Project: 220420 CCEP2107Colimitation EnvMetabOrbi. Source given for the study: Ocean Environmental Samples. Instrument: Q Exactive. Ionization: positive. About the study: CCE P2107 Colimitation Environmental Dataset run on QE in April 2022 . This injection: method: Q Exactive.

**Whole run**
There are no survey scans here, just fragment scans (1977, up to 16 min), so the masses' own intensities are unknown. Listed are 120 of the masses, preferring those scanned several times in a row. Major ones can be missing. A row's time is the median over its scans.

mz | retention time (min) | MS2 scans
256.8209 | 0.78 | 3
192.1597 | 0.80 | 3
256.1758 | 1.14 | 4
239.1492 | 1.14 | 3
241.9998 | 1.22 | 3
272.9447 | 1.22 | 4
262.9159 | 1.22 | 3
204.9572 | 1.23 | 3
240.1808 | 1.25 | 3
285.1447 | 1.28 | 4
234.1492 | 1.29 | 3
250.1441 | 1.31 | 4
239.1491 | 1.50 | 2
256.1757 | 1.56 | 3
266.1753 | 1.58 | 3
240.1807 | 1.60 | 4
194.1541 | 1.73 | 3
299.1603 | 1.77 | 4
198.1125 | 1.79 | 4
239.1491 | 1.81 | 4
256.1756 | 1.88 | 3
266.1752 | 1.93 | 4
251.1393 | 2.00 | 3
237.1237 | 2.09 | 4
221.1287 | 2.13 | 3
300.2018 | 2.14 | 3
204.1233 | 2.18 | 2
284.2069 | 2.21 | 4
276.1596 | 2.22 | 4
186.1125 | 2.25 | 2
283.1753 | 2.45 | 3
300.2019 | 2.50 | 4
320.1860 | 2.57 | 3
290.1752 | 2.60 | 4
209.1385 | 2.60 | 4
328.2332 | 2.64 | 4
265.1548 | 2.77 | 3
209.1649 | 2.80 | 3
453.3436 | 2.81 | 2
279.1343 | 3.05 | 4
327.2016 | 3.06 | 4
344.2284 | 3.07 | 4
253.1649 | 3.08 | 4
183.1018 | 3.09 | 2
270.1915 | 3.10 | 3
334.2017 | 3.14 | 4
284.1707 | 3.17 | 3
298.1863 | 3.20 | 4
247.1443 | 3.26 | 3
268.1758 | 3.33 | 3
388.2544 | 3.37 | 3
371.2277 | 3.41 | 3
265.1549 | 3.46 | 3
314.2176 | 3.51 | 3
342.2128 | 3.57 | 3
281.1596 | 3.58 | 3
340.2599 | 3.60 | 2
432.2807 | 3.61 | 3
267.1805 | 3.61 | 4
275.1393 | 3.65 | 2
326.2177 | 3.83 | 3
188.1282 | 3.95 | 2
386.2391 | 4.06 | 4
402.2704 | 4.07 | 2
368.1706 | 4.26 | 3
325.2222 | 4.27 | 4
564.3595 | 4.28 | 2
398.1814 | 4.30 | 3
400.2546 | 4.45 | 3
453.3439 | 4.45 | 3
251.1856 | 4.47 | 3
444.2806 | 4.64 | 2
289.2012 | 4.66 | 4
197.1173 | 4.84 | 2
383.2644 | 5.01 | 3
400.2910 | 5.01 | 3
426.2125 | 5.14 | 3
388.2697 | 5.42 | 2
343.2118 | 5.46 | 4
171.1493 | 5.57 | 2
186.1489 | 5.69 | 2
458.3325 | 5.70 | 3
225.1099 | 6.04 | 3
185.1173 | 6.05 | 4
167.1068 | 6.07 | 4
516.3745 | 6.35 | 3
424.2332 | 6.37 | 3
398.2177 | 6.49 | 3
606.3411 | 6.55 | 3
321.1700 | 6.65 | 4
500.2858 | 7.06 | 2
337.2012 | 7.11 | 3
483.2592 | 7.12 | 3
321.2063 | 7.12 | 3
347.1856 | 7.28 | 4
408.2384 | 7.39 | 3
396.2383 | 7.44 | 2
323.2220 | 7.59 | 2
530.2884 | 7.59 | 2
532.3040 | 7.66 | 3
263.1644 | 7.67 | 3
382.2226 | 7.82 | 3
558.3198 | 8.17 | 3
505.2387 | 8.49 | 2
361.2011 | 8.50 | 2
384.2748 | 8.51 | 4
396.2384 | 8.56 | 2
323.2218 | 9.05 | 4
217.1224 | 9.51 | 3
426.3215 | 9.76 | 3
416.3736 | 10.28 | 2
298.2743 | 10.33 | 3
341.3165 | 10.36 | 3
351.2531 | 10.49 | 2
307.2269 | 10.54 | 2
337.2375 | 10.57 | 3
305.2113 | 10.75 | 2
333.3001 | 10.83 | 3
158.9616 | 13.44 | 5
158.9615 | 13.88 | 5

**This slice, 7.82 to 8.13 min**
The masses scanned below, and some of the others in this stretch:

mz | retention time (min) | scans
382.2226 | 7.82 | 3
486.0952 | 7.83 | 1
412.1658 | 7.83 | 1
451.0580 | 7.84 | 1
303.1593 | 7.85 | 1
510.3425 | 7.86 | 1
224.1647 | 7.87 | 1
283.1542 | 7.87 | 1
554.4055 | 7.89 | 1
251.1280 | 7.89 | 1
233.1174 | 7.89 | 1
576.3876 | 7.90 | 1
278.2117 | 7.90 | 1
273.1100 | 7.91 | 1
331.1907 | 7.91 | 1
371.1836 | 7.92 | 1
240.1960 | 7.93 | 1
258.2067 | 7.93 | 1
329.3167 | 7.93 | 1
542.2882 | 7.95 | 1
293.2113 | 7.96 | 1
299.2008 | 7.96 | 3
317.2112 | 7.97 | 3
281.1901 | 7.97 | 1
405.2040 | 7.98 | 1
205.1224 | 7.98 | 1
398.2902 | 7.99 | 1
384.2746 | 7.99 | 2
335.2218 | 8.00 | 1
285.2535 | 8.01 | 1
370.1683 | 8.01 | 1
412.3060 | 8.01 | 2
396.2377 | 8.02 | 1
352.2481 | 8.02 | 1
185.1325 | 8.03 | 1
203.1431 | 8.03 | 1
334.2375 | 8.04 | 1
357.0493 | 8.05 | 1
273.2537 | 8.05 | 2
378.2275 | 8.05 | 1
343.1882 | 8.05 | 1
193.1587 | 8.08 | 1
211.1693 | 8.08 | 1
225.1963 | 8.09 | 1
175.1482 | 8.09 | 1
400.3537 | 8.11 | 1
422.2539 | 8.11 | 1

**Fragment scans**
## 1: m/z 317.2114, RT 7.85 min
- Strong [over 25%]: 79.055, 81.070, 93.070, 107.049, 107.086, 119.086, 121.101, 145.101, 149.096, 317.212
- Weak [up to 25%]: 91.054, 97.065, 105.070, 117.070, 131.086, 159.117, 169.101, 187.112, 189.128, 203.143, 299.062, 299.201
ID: Composition C20H29O3+; not identified further. Confidence 1.00.
Assigned peaks: 317.212 C20H29O3+ (precursor) | 299.201 C20H27O2+ loss of H2O | 203.143 C14H19O+ | 189.128 C13H17O+ | 187.112 C13H15O+ | 169.101 C13H13+ | 159.117 C12H15+ | 149.096 C10H13O+ | 145.101 C11H13+ | 131.086 C10H11+ | 121.101 C9H13+ | 119.086 C9H11+ | 117.070 C9H9+ | 107.086 C8H11+ | 107.049 C7H7O+ | 105.070 C8H9+ | 97.065 C6H9O+ | 93.070 C7H9+ | 91.054 C7H7+ | 81.070 C6H9+ | 79.055 C6H7+

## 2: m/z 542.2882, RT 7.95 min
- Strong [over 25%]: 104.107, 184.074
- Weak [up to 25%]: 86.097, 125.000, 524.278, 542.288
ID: Formula candidates: C27H45NO8P+ 0.83. Assuming C27H45NO8P+: peaks explained: 524.278 C27H43NO7P+, 184.074 C5H15NO4P+, 125.000 C2H6O4P+, 104.107 C5H14NO+, 86.097 C5H12N+.

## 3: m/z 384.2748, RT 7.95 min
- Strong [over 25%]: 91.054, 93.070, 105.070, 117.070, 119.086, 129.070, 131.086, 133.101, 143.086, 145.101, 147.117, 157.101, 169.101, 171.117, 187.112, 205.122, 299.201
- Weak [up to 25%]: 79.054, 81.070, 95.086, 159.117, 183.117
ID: Likely formula C21H34O5 ([M+NH4]+, ion C21H38NO5+). Confidence 0.99.
Assigned peaks: 299.201 C20H27O2+ | 205.122 C13H17O2+ | 187.112 C13H15O+ | 183.117 C14H15+ | 171.117 C13H15+ | 169.101 C13H13+ | 159.117 C12H15+ | 157.101 C12H13+ | 147.117 C11H15+ | 145.101 C11H13+ | 143.086 C11H11+ | 133.101 C10H13+ | 131.086 C10H11+ | 129.070 C10H9+ | 119.086 C9H11+ | 117.070 C9H9+ | 105.070 C8H9+ | 95.086 C7H11+ | 93.070 C7H9+ | 91.054 C7H7+ | 81.070 C6H9+ | 79.054 C6H7+

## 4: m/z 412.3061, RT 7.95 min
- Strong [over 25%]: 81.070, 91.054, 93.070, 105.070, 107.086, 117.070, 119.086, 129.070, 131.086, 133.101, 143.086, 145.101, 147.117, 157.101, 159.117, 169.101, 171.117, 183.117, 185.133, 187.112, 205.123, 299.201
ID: Composition C23H42NO5+; not identified further. Confidence 0.99.
Assigned peaks: 299.201 C20H27O2+ | 205.123 C13H17O2+ | 187.112 C13H15O+ | 185.133 C14H17+ | 183.117 C14H15+ | 171.117 C13H15+ | 169.101 C13H13+ | 159.117 C12H15+ | 157.101 C12H13+ | 147.117 C11H15+ | 145.101 C11H13+ | 143.086 C11H11+ | 133.101 C10H13+ | 131.086 C10H11+ | 129.070 C10H9+ | 119.086 C9H11+ | 117.070 C9H9+ | 107.086 C8H11+ | 105.070 C8H9+ | 93.070 C7H9+ | 91.054 C7H7+ | 81.070 C6H9+

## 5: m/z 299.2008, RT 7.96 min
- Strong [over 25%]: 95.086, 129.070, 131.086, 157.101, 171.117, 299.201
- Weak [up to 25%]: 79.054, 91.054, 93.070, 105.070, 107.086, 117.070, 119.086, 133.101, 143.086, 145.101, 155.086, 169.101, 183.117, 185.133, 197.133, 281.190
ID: Composition C20H27O2+; not identified further. Confidence 1.00.
Assigned peaks: 299.201 C20H27O2+ (precursor) | 281.190 C20H25O+ loss of H2O | 197.133 C15H17+ | 185.133 C14H17+ | 183.117 C14H15+ | 171.117 C13H15+ | 169.101 C13H13+ | 157.101 C12H13+ | 155.086 C12H11+ | 145.101 C11H13+ | 143.086 C11H11+ | 133.101 C10H13+ | 131.086 C10H11+ | 129.070 C10H9+ | 119.086 C9H11+ | 117.070 C9H9+ | 107.086 C8H11+ | 105.070 C8H9+ | 95.086 C7H11+ | 93.070 C7H9+ | 91.054 C7H7+ | 79.054 C6H7+

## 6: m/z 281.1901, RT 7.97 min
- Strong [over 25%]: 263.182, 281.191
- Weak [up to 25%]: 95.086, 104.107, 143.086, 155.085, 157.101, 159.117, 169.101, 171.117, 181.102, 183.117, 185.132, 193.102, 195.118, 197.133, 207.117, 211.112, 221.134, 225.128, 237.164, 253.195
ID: Composition C20H25O+; not identified further. Confidence 0.99.
Assigned peaks: 281.191 C20H25O+ (precursor) | 253.195 C19H25+ loss of CO | 237.164 C18H21+ loss of C2H4O | 225.128 C16H17O+ loss of C4H8 | 211.112 C15H15O+ loss of C5H10 | 207.117 C16H15+ loss of C4H10O | 197.133 C15H17+ loss of C5H8O | 195.118 C15H15+ loss of C5H10O | 193.102 C15H13+ loss of C5H12O | 185.132 C14H17+ loss of C6H8O | 183.117 C14H15+ loss of C6H10O | 181.102 C14H13+ | 171.117 C13H15+ | 169.101 C13H13+ | 159.117 C12H15+ | 157.101 C12H13+ | 155.085 C12H11+ | 143.086 C11H11+ | 95.086 C7H11+

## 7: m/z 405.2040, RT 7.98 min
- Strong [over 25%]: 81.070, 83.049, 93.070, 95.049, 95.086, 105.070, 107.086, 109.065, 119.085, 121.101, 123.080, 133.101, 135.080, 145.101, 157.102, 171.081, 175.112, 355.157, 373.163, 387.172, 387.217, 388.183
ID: Comes out with scan 3, and the two masses fit one molecule, C21H34O5, as [M+NH4]+ there and [M+K]+ here. So this ion is probably C21H34KO5+.
Assigned peaks: 175.112 C12H15O+ | 171.081 C12H11O+ | 157.102 C12H13+ | 145.101 C11H13+ | 135.080 C9H11O+ | 133.101 C10H13+ | 123.080 C8H11O+ | 121.101 C9H13+ | 119.085 C9H11+ | 109.065 C7H9O+ | 107.086 C8H11+ | 105.070 C8H9+ | 95.086 C7H11+ | 95.049 C6H7O+ | 93.070 C7H9+ | 83.049 C5H7O+ | 81.070 C6H9+

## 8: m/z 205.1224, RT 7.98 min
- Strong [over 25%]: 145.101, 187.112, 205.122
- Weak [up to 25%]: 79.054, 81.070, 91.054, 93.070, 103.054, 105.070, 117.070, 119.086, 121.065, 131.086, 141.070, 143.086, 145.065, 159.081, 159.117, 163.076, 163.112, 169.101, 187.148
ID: Composition C13H17O2+; not identified further. Confidence 1.00.
Assigned peaks: 205.122 C13H17O2+ (precursor) | 187.112 C13H15O+ loss of H2O | 169.101 C13H13+ loss of 2 H2O | 163.112 C11H15O+ loss of C2H2O | 159.117 C12H15+ loss of CH2O2 | 145.101 C11H13+ loss of C2H4O2 | 143.086 C11H11+ loss of C2H6O2 | 141.070 C11H9+ | 131.086 C10H11+ loss of C3H6O2 | 119.086 C9H11+ loss of C4H6O2 | 117.070 C9H9+ loss of C4H8O2 | 105.070 C8H9+ | 91.054 C7H7+ | 81.070 C6H9+ | 79.054 C6H7+

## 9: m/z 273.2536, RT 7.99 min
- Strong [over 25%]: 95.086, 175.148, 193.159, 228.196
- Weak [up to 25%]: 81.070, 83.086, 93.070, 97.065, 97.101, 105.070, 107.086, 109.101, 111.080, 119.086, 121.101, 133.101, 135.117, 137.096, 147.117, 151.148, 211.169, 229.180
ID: Losses from the precursor: C2H7N to 228.196. By mass alone: 151.148 C11H19+, 109.101 C8H13+, 97.101 C7H13+, 95.086 C7H11+, 83.086 C6H11+, 81.070 C6H9+. Formula candidates: C15H33N2O2+ 0.13.

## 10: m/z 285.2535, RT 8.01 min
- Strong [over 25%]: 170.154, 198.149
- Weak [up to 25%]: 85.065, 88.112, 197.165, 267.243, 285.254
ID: Tentatively N,N'-dipentylhexanediamide, CCCCCNC(=O)CCCCC(=O)NCCCCC (C16H32N2O2, [M+H]+). Confidence 0.59. Class: Fatty Acyls.
Structure candidates for C16H32N2O2 [M+H]+, most likely first: N,N'-dipentylhexanediamide, CCCCCNC(=O)CCCCC(=O)NCCCCC (0.59) | N,N'-bis(3-methylbutyl)hexanediamide, CC(C)CCNC(=O)CCCCC(=O)NCCC(C)C (0.06) | other (0.35)
Assigned peaks: 285.254 C16H33N2O2+ (precursor) | 198.149 C11H20NO2+ loss of C5H13N | 197.165 C11H21N2O+ loss of C5H12O | 170.154 C10H20NO+ | 88.112 C5H14N+

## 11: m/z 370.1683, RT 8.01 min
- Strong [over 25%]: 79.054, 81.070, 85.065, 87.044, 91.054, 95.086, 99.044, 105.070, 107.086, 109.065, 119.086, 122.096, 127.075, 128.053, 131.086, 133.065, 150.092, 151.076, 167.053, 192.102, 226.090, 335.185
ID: Likely formula C18H27NO5S ([M+H]+, ion C18H28NO5S+). Confidence 0.73.
Assigned peaks: 226.090 C11H16NO2S+ | 192.102 C11H14NO2+ | 167.053 C9H11OS+ | 151.076 C9H11O2+ | 150.092 C9H12NO+ | 133.065 C9H9O+ | 131.086 C10H11+ | 128.053 C6H10NS+ | 127.075 C7H11O2+ | 122.096 C8H12N+ | 119.086 C9H11+ | 109.065 C7H9O+ | 107.086 C8H11+ | 105.070 C8H9+ | 99.044 C5H7O2+ | 95.086 C7H11+ | 91.054 C7H7+ | 87.044 C4H7O2+ | 85.065 C5H9O+ | 81.070 C6H9+ | 79.054 C6H7+

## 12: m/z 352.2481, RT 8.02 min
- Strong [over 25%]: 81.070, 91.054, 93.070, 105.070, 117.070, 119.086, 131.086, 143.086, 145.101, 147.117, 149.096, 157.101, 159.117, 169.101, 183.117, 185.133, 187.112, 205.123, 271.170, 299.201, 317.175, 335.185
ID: Likely formula C20H30O4 ([M+NH4]+, ion C20H34NO4+). Confidence 0.96.
Assigned peaks: 299.201 C20H27O2+ loss of 2 H2O + NH3 | 271.170 C18H23O2+ | 205.123 C13H17O2+ | 187.112 C13H15O+ | 185.133 C14H17+ | 183.117 C14H15+ | 169.101 C13H13+ | 159.117 C12H15+ | 157.101 C12H13+ | 149.096 C10H13O+ | 147.117 C11H15+ | 145.101 C11H13+ | 143.086 C11H11+ | 131.086 C10H11+ | 119.086 C9H11+ | 117.070 C9H9+ | 105.070 C8H9+ | 93.070 C7H9+ | 91.054 C7H7+ | 81.070 C6H9+

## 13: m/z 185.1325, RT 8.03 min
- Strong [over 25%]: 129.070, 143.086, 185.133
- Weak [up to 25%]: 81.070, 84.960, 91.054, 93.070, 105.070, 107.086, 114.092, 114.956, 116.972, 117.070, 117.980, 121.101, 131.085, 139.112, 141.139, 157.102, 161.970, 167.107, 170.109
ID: Composition C14H17+; not identified further. Confidence 0.99.
Assigned peaks: 185.133 C14H17+ (precursor) | 170.109 C13H14+• | 157.102 C12H13+ loss of C2H4 | 143.086 C11H11+ loss of C3H6 | 131.085 C10H11+ loss of C4H6 | 129.070 C10H9+ loss of C4H8 | 121.101 C9H13+ loss of C5H4 | 117.070 C9H9+ loss of C5H8 | 107.086 C8H11+ loss of C6H6 | 105.070 C8H9+ loss of C6H8 | 93.070 C7H9+ loss of C7H8 | 91.054 C7H7+ loss of C7H10 | 81.070 C6H9+

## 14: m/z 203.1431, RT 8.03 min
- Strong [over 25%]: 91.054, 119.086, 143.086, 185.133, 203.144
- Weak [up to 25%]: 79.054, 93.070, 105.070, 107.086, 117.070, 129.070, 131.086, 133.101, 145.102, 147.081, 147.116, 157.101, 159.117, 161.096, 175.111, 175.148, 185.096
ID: Composition C14H19O+; not identified further. Confidence 1.00.
Assigned peaks: 203.144 C14H19O+ (precursor) | 185.133 C14H17+ loss of H2O | 175.148 C13H19+ loss of CO | 175.111 C12H15O+ loss of C2H4 | 161.096 C11H13O+ loss of C3H6 | 159.117 C12H15+ loss of C2H4O | 157.101 C12H13+ loss of C2H6O | 147.116 C11H15+ loss of C3H4O | 147.081 C10H11O+ loss of C4H8 | 145.102 C11H13+ loss of C3H6O | 143.086 C11H11+ loss of C3H8O | 133.101 C10H13+ loss of C4H6O | 131.086 C10H11+ loss of C4H8O | 129.070 C10H9+ loss of C4H10O | 119.086 C9H11+ loss of C5H8O | 117.070 C9H9+ loss of C5H10O | 107.086 C8H11+ loss of C6H8O | 105.070 C8H9+ loss of C6H10O | 93.070 C7H9+ | 91.054 C7H7+ | 79.054 C6H7+

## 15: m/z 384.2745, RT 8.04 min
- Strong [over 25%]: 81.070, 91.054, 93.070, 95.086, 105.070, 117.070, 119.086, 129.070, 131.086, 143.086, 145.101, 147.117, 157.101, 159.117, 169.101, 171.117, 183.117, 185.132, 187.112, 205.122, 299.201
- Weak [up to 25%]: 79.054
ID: Composition C21H38NO5+; not identified further. Confidence 1.00.
Assigned peaks: 299.201 C20H27O2+ | 205.122 C13H17O2+ | 187.112 C13H15O+ | 185.132 C14H17+ | 183.117 C14H15+ | 171.117 C13H15+ | 169.101 C13H13+ | 159.117 C12H15+ | 157.101 C12H13+ | 147.117 C11H15+ | 145.101 C11H13+ | 143.086 C11H11+ | 131.086 C10H11+ | 129.070 C10H9+ | 119.086 C9H11+ | 117.070 C9H9+ | 105.070 C8H9+ | 95.086 C7H11+ | 93.070 C7H9+ | 91.054 C7H7+ | 81.070 C6H9+ | 79.054 C6H7+

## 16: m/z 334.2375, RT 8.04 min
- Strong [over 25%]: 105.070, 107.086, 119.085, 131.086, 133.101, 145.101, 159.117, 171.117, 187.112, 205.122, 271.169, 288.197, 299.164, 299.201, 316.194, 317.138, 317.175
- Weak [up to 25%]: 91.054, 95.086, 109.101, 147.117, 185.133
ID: Tentative composition C20H32NO3+. Confidence 0.57.
Assigned peaks: 299.201 C20H27O2+ loss of H2O + NH3 | 288.197 C18H26NO2+ loss of C2H6O | 271.169 C18H23O2+ | 205.122 C13H17O2+ | 187.112 C13H15O+ | 185.133 C14H17+ | 171.117 C13H15+ | 159.117 C12H15+ | 147.117 C11H15+ | 145.101 C11H13+ | 133.101 C10H13+ | 131.086 C10H11+ | 119.085 C9H11+ | 109.101 C8H13+ | 107.086 C8H11+ | 105.070 C8H9+ | 95.086 C7H11+ | 91.054 C7H7+

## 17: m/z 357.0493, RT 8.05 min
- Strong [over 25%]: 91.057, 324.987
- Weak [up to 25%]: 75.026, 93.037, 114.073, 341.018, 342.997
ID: Formula candidates: C15H18ClN2O2S2+ 0.15.

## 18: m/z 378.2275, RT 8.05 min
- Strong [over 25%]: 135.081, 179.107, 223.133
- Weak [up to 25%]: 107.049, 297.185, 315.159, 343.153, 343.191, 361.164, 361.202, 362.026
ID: [M+NH4]+ of C21H28O5, probably CC(C)(c1ccc(OCCO)cc1)c1ccc(OCCOCCO)cc1. Confidence 0.80. Class: Benzene and substituted derivatives.
Structure candidates for C21H28O5 [M+NH4]+, most likely first: CC(C)(c1ccc(OCCO)cc1)c1ccc(OCCOCCO)cc1 (0.80) | other (0.20)
Assigned peaks: 343.191 C21H27O4+ loss of H2O + NH3 | 223.133 C13H19O3+ (piece *C(C)(C)c1ccc(OCCOCCO)cc1) | 179.107 C11H15O2+ (piece *C(C)(C)c1ccc(OCCO)cc1) | 135.081 C9H11O+

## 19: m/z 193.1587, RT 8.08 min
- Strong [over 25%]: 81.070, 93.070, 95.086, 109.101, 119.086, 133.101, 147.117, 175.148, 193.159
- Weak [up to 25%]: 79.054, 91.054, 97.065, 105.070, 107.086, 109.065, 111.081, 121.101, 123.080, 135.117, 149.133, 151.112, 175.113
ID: Composition C13H21O+; not identified further. Confidence 1.00.
Assigned peaks: 193.159 C13H21O+ (precursor) | 175.148 C13H19+ loss of H2O | 151.112 C10H15O+ loss of C3H6 | 149.133 C11H17+ loss of C2H4O | 147.117 C11H15+ loss of C2H6O | 135.117 C10H15+ loss of C3H6O | 133.101 C10H13+ loss of C3H8O | 123.080 C8H11O+ loss of C5H10 | 121.101 C9H13+ loss of C4H8O | 119.086 C9H11+ loss of C4H10O | 111.081 C7H11O+ loss of C6H10 | 109.101 C8H13+ loss of C5H8O | 109.065 C7H9O+ loss of C6H12 | 107.086 C8H11+ loss of C5H10O | 105.070 C8H9+ loss of C5H12O | 97.065 C6H9O+ loss of C7H12 | 95.086 C7H11+ loss of C6H10O | 93.070 C7H9+ | 91.054 C7H7+ | 81.070 C6H9+ | 79.054 C6H7+

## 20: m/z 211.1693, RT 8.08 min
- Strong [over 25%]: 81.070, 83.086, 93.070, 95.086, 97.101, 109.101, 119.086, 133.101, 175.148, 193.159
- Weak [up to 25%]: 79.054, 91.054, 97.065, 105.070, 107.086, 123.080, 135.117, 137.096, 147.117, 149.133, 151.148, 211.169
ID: Composition C13H23O2+; not identified further. Confidence 1.00.
Assigned peaks: 211.169 C13H23O2+ (precursor) | 193.159 C13H21O+ loss of H2O | 175.148 C13H19+ loss of 2 H2O | 151.148 C11H19+ loss of C2H4O2 | 149.133 C11H17+ loss of C2H6O2 | 147.117 C11H15+ | 137.096 C9H13O+ loss of C4H10O | 135.117 C10H15+ loss of C3H8O2 | 133.101 C10H13+ | 123.080 C8H11O+ loss of C5H12O | 109.101 C8H13+ | 107.086 C8H11+ | 105.070 C8H9+ | 97.101 C7H13+ | 97.065 C6H9O+ | 95.086 C7H11+ | 93.070 C7H9+ | 91.054 C7H7+ | 83.086 C6H11+ | 81.070 C6H9+ | 79.054 C6H7+

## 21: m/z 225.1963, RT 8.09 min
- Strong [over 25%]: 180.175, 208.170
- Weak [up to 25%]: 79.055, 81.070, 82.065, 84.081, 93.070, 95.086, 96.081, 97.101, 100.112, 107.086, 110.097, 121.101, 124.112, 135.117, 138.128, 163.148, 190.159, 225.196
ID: Composition C13H25N2O+; not identified further. Confidence 0.98.
Assigned peaks: 225.196 C13H25N2O+ (precursor) | 208.170 C13H22NO+ loss of NH3 | 190.159 C13H20N+ loss of H2O + NH3 | 180.175 C12H22N+ loss of CH3NO | 163.148 C12H19+ loss of CH6N2O | 138.128 C9H16N+ loss of C4H9NO | 124.112 C8H14N+ | 121.101 C9H13+ | 110.097 C7H12N+ | 107.086 C8H11+ | 96.081 C6H10N+ | 95.086 C7H11+ | 93.070 C7H9+ | 81.070 C6H9+

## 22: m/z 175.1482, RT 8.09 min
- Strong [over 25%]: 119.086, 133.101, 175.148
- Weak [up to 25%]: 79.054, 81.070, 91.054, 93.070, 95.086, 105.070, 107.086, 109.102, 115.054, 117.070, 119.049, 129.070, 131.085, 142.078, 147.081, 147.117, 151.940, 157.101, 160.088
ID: Composition C13H19+; not identified further. Confidence 1.00.
Structure candidates for C13H20O [M+H-H2O]+, most likely first: 2,5,5-trimethyl-1,3,6,7-tetrahydronaphthalen-2-ol, CC1(O)CC=C2C(=CCCC2(C)C)C1 (0.12) | CC1=CC2=CC(O)CC(C)(C)C2CC1 (in silico) (0.03) | other (0.85)
Assigned peaks: 175.148 C13H19+ (precursor) | 147.117 C11H15+ loss of C2H4 | 133.101 C10H13+ loss of C3H6 | 131.085 C10H11+ loss of C3H8 | 119.086 C9H11+ loss of C4H8 | 117.070 C9H9+ loss of C4H10 | 109.102 C8H13+ loss of C5H6 | 107.086 C8H11+ loss of C5H8 | 105.070 C8H9+ loss of C5H10 | 95.086 C7H11+ loss of C6H8 | 93.070 C7H9+ loss of C6H10 | 91.054 C7H7+ loss of C6H12 | 81.070 C6H9+ loss of C7H10 | 79.054 C6H7+ loss of C7H12

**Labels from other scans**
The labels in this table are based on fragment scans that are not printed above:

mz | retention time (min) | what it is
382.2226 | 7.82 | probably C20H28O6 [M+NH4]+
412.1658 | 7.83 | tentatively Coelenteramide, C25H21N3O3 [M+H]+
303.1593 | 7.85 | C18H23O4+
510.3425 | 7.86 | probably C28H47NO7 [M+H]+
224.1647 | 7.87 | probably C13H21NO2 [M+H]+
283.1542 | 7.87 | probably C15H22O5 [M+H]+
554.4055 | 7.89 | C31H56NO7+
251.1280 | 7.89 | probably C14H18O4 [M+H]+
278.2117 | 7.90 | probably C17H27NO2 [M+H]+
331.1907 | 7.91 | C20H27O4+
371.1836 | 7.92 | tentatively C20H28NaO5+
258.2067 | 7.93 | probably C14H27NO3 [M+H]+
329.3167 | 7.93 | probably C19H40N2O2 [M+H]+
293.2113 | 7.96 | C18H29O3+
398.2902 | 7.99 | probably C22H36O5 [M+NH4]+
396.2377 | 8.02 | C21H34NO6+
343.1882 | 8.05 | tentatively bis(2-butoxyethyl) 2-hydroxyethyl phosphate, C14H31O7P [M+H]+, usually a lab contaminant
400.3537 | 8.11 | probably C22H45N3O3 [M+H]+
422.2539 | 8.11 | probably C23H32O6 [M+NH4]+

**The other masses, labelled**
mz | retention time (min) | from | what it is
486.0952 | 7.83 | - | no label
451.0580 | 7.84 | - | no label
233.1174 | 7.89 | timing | probably [M+H-H2O]+ of the molecule that gives 251.1280 (C14H18O4)
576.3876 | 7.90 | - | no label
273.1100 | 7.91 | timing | probably [M+Na]+ of the molecule that gives 251.1280 (C14H18O4)
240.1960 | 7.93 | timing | probably [M+H-H2O]+ of the molecule that gives 258.2067 (C14H27NO3)
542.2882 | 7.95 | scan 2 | no label
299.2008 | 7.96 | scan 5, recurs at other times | C20H27O2+ (perhaps background, or a peak's tail)
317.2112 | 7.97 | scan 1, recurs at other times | C20H29O3+ (perhaps background, or a peak's tail)
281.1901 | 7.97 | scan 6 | C20H25O+
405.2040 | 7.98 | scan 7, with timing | probably [M+K]+ of the molecule that gives 384.2746 (C21H34O5)
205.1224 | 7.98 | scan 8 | C13H17O2+
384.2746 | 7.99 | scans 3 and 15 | probably C21H34O5 [M+NH4]+
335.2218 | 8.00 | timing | probably [M+H]+ of the molecule that gives 352.2481 (C20H30O4)
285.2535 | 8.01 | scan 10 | tentatively N,N'-dipentylhexanediamide, C16H32N2O2 [M+H]+, usually a lab contaminant
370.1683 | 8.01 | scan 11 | probably C18H27NO5S [M+H]+
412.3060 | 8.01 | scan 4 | C23H42NO5+
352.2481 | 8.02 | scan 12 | probably C20H30O4 [M+NH4]+
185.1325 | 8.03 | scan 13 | C14H17+
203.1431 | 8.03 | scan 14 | C14H19O+
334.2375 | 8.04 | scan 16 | tentatively C20H32NO3+
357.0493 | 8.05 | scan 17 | no label
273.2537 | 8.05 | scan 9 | no label
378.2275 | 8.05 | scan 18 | likely CC(C)(c1ccc(OCCO)cc1)c1ccc(OCCOCCO)cc1, C21H28O5 [M+NH4]+, usually a lab contaminant
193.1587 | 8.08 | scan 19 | C13H21O+
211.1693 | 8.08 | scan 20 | C13H23O2+
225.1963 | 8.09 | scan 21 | C13H25N2O+
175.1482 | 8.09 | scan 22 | C13H19+

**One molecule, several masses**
- At 7.89 min, 3 masses probably come from one molecule, C14H18O4: 251.1280 [M+H]+, 273.1100 [M+Na]+ and 233.1174 [M+H-H2O]+.
- At 7.93 min, 2 masses probably come from one molecule, C14H27NO3: 258.2067 [M+H]+ and 240.1960 [M+H-H2O]+.
- At 7.99 min, 2 masses probably come from one molecule, C21H34O5: 384.2746 [M+NH4]+ and 405.2040 [M+K]+.
- At 8.02 min, 2 masses probably come from one molecule, C20H30O4: 352.2481 [M+NH4]+ and 335.2218 [M+H]+.